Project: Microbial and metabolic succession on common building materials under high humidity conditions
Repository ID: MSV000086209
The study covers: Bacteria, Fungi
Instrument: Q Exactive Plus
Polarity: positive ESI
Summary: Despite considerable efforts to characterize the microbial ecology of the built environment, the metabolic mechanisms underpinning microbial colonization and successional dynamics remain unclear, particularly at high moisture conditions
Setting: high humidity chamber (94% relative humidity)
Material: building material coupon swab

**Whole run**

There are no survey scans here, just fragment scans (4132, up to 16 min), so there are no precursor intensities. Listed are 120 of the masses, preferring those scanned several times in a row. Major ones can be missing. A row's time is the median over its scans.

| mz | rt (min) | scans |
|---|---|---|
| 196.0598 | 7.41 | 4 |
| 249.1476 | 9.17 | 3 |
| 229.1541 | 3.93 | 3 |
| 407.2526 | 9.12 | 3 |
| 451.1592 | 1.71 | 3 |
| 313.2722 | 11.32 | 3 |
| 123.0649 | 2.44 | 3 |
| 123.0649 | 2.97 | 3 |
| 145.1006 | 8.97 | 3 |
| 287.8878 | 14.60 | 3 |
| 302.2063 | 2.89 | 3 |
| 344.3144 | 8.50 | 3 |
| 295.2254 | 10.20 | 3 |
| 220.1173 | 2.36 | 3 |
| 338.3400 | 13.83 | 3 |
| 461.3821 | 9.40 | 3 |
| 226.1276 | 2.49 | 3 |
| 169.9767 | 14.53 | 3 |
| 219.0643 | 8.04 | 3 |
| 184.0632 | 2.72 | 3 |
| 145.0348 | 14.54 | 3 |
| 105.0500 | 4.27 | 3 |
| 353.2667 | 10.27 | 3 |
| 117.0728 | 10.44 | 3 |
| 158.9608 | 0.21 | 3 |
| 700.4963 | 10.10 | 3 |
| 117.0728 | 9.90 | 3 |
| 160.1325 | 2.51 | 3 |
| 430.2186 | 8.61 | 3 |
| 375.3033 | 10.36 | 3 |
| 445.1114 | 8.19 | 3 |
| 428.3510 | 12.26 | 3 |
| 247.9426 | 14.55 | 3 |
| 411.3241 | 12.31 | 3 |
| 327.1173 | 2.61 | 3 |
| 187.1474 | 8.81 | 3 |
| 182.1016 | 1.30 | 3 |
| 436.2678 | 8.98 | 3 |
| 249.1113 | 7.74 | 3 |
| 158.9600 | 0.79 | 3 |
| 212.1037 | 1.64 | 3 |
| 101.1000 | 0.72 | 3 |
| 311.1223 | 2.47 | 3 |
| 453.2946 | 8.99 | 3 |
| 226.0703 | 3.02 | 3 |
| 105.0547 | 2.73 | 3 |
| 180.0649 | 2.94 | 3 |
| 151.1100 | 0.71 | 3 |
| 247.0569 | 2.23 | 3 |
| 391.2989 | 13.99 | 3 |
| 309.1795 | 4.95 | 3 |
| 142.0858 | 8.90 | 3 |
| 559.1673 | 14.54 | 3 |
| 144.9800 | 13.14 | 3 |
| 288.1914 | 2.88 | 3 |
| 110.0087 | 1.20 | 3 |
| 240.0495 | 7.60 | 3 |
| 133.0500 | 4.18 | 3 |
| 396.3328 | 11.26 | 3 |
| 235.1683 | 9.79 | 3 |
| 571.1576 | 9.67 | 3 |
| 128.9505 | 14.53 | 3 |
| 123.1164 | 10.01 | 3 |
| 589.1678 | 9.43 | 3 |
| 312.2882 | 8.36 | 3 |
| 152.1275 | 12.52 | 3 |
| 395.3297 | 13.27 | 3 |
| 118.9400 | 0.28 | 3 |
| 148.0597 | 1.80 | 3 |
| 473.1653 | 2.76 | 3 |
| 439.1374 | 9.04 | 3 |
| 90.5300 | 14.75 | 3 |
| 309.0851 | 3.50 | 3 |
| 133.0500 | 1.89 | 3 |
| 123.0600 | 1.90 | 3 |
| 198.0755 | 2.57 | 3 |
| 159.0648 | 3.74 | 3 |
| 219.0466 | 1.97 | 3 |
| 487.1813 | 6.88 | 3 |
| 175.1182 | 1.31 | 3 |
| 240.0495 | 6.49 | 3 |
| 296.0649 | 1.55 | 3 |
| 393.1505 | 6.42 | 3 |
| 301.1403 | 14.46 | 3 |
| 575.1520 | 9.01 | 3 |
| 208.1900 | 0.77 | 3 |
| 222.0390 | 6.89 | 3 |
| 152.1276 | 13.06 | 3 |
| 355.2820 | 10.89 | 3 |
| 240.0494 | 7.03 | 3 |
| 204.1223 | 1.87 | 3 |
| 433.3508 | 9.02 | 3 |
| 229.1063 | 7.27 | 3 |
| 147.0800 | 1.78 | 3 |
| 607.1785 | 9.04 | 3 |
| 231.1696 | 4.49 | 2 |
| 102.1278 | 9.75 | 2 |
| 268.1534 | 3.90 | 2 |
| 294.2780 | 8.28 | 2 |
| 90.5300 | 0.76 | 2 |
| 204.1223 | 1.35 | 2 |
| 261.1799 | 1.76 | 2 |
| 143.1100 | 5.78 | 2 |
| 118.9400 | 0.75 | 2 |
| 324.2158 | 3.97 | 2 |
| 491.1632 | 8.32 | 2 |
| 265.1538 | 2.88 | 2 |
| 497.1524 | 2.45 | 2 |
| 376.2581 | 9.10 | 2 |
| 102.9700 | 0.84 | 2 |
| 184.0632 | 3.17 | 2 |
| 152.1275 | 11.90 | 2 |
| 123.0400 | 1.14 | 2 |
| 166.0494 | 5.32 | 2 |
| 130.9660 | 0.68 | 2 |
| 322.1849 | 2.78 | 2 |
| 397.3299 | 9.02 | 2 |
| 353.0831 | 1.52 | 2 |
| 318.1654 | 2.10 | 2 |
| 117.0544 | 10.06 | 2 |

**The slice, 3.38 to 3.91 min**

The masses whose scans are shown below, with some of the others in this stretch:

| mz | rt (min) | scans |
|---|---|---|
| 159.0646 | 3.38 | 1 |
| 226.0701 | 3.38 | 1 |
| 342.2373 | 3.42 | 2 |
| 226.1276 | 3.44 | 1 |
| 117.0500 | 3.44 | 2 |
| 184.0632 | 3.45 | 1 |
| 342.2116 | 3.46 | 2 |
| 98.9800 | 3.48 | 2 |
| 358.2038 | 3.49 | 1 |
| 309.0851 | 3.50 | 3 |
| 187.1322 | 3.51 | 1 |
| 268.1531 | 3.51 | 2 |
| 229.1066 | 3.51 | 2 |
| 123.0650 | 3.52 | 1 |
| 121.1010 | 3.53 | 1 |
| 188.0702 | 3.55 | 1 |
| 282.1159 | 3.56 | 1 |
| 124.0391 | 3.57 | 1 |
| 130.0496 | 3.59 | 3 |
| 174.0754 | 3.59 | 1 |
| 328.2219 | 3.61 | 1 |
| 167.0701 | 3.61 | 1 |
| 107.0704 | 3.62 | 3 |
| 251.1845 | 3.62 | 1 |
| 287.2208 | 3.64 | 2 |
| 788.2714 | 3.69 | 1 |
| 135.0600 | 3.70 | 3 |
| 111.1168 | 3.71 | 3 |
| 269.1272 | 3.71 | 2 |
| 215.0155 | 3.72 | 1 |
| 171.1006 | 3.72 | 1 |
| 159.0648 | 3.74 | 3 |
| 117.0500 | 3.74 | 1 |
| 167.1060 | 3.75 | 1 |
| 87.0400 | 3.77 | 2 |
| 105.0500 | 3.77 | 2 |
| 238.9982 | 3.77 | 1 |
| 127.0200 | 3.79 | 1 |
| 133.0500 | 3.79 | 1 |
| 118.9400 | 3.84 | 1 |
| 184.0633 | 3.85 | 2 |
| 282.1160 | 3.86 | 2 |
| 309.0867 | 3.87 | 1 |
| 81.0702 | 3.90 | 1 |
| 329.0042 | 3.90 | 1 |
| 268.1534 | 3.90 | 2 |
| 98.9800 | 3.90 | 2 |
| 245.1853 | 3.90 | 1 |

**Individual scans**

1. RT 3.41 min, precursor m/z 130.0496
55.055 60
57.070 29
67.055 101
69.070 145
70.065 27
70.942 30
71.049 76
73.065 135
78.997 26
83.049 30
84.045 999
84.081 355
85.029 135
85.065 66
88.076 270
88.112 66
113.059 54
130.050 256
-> The ion is C5H8NO3+. (p = 1.00).
Peaks:
m/z 130.050 C5H8NO3+ precursor
m/z 85.029 C4H5O2+ (loss of CH3NO)
m/z 84.045 C4H6NO+ (loss of CH2O2)
m/z 71.049 C4H7O+ (loss of CHNO2)
m/z 55.055 C4H7+ (loss of CHNO3)

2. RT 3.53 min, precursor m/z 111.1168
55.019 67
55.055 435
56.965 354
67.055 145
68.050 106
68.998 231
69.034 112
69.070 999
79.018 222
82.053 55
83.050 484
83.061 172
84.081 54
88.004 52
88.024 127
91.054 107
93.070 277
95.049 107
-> Ion formula probably C8H15+.

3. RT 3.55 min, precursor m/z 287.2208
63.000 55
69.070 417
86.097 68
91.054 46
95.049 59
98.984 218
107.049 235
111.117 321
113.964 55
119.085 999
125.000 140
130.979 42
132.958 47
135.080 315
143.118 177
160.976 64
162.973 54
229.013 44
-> Likely 2,2,4-Trimethyl-1,3-pentadienol diisobutyrate, CC(C)C(=O)OCC(C)(C)C(OC(=O)C(C)C)C(C)C (C16H30O4, [M+H]+). (p = 0.79).
Possible structures for C16H30O4 [M+H]+ (probability):
2,2,4-Trimethyl-1,3-pentadienol diisobutyrate, CC(C)C(=O)OCC(C)(C)C(OC(=O)C(C)C)C(C)C, p=79%
something else, p=21%
Peaks:
m/z 135.080 C9H11O+
m/z 119.085 C9H11+
m/z 111.117 C8H15+
m/z 107.049 C7H7O+
m/z 95.049 C6H7O+
m/z 91.054 C7H7+
m/z 69.070 C5H9+

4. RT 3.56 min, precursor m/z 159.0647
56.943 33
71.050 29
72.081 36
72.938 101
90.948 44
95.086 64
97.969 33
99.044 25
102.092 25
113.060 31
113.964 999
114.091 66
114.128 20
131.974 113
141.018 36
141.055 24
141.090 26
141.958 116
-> Reads as inorganic or metal-containing ion. (p = 0.80)

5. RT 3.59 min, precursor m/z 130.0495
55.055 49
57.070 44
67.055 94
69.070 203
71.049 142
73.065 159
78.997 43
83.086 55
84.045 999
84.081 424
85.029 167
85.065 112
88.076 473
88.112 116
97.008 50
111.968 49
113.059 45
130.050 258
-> The ion is C5H8NO3+.

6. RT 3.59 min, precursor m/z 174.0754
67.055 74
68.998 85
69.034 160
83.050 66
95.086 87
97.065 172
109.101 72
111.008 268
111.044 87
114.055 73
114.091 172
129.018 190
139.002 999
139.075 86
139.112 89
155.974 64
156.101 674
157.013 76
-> Ion formula probably C7H12NO4+. Much of the strong signal is not assigned to this ion.

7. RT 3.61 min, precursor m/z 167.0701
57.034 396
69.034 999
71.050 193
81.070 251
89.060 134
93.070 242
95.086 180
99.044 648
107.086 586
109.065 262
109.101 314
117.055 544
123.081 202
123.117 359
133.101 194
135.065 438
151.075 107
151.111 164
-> The ion is C9H11O3+. (p = 0.98).
Peaks:
m/z 123.081 C8H11O+ (loss of CO2)
m/z 117.055 C5H9O3+ (loss of C4H2)
m/z 109.065 C7H9O+ (loss of C2H2O2)
m/z 99.044 C5H7O2+ (loss of C4H4O)
m/z 95.086 C7H11+ (loss of C2O3)
m/z 93.070 C7H9+ (loss of C2H2O3)
m/z 81.070 C6H9+ (loss of C3H2O3)
m/z 71.050 C4H7O+ (loss of C5H4O2)
m/z 69.034 C4H5O+ (loss of C5H6O2)
m/z 57.034 C3H5O+

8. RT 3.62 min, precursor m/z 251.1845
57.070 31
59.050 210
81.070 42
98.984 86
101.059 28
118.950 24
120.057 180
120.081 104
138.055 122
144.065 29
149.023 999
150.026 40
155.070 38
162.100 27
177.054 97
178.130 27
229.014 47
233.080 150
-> Low-mass fragments fit 59.050 C3H7O+.

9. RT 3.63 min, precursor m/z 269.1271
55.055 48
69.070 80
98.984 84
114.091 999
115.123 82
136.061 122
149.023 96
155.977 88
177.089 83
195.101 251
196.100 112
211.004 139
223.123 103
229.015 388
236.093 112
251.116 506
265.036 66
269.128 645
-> Ion formula probably C16H17N2O2+.

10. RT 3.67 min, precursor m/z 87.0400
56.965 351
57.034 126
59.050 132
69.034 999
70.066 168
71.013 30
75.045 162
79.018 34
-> Not annotated.

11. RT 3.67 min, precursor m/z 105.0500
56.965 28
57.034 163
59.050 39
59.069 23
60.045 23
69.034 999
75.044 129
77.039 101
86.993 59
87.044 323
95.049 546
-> Unknown.

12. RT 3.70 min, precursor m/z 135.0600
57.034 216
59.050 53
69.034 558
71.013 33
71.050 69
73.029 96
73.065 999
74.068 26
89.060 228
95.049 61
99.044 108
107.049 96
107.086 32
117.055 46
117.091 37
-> Low-mass fragments fit 73.065 C4H9O+, 71.050 C4H7O+, 59.050 C3H7O+, 57.034 C3H5O+.

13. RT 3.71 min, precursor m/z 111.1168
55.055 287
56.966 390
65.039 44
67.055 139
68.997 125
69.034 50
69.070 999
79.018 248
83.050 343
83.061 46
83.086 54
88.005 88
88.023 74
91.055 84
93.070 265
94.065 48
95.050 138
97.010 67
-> Ion formula probably C8H15+.

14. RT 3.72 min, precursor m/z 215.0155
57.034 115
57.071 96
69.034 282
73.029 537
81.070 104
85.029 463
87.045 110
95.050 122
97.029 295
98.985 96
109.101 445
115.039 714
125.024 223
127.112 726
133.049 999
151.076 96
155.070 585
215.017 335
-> Likely formula C6H8O7 ([M+Na]+, ion C6H8NaO7+). Another ion of the same compound would help confirm this. (p = 0.85).
Peaks:
m/z 215.017 C6H8NaO7+ precursor
m/z 97.029 C5H5O2+
m/z 87.045 C4H7O2+
m/z 85.029 C4H5O2+
m/z 73.029 C3H5O2+
m/z 69.034 C4H5O+
m/z 57.034 C3H5O+

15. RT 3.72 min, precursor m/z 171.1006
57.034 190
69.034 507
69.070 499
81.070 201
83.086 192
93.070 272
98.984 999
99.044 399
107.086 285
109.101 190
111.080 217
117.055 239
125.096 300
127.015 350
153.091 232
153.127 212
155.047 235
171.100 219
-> Likely formula C9H14O3 ([M+H]+, ion C9H15O3+). (p = 0.91).
Peaks:
m/z 171.100 C9H15O3+ precursor
m/z 153.091 C9H13O2+ (loss of H2O)
m/z 125.096 C8H13O+ (loss of CH2O2)
m/z 117.055 C5H9O3+ (loss of C4H6)
m/z 111.080 C7H11O+ (loss of C2H4O2)
m/z 109.101 C8H13+ (loss of CH2O3)
m/z 107.086 C8H11+ (loss of CH2O2 + H2O)
m/z 99.044 C5H7O2+ (loss of C4H8O)
m/z 93.070 C7H9+ (loss of C2H6O3)
m/z 83.086 C6H11+ (loss of C3H4O3)
m/z 81.070 C6H9+ (loss of C3H6O3)
m/z 69.070 C5H9+
m/z 69.034 C4H5O+
m/z 57.034 C3H5O+

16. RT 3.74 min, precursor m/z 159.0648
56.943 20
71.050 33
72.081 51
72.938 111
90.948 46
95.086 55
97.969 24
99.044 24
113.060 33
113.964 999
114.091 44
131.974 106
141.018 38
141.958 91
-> Reads as inorganic or metal-containing ion. (p = 0.80)

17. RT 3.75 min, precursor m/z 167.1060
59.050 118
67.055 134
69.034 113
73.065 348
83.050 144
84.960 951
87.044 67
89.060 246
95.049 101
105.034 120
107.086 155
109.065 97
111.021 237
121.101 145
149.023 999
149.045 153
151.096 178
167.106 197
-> Likely formula C10H14O2 ([M+H]+, ion C10H15O2+). Much of the strong signal is not assigned to this ion.

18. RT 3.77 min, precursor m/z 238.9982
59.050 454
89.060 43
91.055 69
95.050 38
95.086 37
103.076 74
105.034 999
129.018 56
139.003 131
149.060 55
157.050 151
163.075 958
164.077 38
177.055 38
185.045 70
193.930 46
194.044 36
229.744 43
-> Low-mass fragments fit 59.050 C3H7O+.

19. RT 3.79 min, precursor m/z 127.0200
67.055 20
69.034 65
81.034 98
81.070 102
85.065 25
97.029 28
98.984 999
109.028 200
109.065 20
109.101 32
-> Low-mass fragments fit 81.034 C5H5O+, 69.034 C4H5O+.

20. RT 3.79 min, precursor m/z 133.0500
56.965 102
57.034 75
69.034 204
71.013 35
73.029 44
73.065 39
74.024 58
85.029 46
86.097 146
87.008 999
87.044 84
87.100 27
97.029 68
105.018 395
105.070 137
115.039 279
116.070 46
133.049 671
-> Losses from the precursor: H2O to 115.039, C2H4 to 105.018, C2H6O to 87.008, CH2O2 + H2O to 69.034. Low-mass fragments fit 115.039 C5H7O3+, 105.018 C3H5O4+, 87.044 C4H7O2+, 87.008 C3H3O3+, 69.034 C4H5O+, 57.034 C3H5O+.

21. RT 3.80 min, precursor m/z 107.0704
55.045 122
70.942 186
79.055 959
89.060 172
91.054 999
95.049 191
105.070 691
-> The ion is C4H11O3+. This scan alone may not settle the call. Much of the strong signal is not assigned to this ion.

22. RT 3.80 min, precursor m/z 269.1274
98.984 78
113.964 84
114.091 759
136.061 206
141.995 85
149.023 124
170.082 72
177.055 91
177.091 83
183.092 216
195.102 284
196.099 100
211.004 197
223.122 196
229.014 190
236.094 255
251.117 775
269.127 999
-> Likely formula C16H16N2O2 ([M+H]+, ion C16H17N2O2+). (p = 0.78).
Possible structures for C16H16N2O2 [M+H]+ (probability):
Rugulovasine B, CNC1Cc2c[nH]c3cccc(c23)C12C=C(C)C(=O)O2, p=13%
CC1=CC2(O)c3cccc4[nH]cc(c34)CC2N(C)C1=O, p=13%
CN1CC(C(=O)O)=CC2c3cccc4[nH]cc(c34)CC21, p=3%
something else, p=71%
Peaks:
m/z 269.127 C16H17N2O2+ precursor
m/z 251.117 C16H15N2O+ (loss of H2O)
m/z 236.094 C15H12N2O+•
m/z 223.122 C15H15N2+ (loss of CH2O2)
m/z 196.099 C13H12N2+•
m/z 183.092 C12H11N2+ (loss of C4H6O2)
m/z 177.091 C11H13O2+ (loss of C5H4N2)
m/z 114.091 C6H12NO+

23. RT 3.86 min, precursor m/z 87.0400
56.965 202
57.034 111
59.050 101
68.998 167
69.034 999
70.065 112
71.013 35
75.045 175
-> Unassigned.

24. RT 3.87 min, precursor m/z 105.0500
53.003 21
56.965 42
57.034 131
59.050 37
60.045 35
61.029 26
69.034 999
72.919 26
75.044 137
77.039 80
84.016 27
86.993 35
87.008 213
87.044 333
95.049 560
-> No annotation.

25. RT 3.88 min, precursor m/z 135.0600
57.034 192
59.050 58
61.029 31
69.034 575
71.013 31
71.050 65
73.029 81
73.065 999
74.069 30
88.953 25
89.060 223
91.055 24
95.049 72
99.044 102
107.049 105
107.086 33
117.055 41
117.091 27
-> Low-mass fragments fit 73.065 C4H9O+, 71.050 C4H7O+, 59.050 C3H7O+, 57.034 C3H5O+.

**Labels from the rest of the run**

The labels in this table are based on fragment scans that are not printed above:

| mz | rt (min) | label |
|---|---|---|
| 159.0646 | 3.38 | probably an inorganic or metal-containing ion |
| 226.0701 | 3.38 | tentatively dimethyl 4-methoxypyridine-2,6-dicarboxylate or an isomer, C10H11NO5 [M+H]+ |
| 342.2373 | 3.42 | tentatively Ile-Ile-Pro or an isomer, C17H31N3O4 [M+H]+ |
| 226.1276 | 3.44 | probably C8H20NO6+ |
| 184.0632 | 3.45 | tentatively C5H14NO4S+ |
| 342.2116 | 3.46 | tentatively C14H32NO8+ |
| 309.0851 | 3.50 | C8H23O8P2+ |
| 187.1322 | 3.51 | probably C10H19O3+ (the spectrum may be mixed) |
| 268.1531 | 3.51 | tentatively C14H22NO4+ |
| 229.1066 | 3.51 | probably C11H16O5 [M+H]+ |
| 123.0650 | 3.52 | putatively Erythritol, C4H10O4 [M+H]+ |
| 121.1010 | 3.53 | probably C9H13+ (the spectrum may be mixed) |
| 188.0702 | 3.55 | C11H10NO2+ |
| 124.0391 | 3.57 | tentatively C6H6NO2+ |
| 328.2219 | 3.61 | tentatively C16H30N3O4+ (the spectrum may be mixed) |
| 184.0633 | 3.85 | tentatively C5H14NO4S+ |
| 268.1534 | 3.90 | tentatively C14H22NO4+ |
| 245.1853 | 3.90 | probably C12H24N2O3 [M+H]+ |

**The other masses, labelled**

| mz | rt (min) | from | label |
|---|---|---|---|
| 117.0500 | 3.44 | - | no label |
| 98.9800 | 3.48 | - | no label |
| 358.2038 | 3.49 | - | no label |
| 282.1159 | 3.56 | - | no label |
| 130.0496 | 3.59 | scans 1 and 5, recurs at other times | C5H8NO3+ (perhaps background, or a peak's tail) |
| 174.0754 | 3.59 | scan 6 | tentatively C7H12NO4+ (the spectrum may be mixed) |
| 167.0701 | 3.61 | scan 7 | C9H11O3+ |
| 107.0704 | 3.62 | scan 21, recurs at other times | probably C4H11O3+ (the spectrum may be mixed) (perhaps background, or a peak's tail) |
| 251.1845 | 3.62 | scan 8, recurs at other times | no label (perhaps background, or a peak's tail) |
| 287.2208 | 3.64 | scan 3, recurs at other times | likely 2,2,4-Trimethyl-1,3-pentadienol diisobutyrate, C16H30O4 [M+H]+, usually a lab contaminant (perhaps background, or a peak's tail) |
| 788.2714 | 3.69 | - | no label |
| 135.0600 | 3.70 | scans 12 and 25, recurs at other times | no label (perhaps background, or a peak's tail) |
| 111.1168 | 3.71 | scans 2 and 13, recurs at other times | tentatively C8H15+ (perhaps background, or a peak's tail) |
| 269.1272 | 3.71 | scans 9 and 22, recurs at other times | probably C16H16N2O2 [M+H]+ (perhaps background, or a peak's tail) |
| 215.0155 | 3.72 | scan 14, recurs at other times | probably C6H8O7 [M+Na]+ (perhaps background, or a peak's tail) |
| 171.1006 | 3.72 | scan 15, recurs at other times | probably C9H14O3 [M+H]+ (perhaps background, or a peak's tail) |
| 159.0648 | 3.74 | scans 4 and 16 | probably an inorganic or metal-containing ion |
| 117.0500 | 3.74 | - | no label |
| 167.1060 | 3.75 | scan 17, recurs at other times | probably C10H14O2 [M+H]+ (the spectrum may be mixed) (perhaps background, or a peak's tail) |
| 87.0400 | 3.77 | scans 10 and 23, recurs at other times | no label (perhaps background, or a peak's tail) |
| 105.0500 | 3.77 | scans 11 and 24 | no label |
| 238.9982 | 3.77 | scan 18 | no label |
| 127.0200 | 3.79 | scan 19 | no label |
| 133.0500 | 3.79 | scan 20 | no label |
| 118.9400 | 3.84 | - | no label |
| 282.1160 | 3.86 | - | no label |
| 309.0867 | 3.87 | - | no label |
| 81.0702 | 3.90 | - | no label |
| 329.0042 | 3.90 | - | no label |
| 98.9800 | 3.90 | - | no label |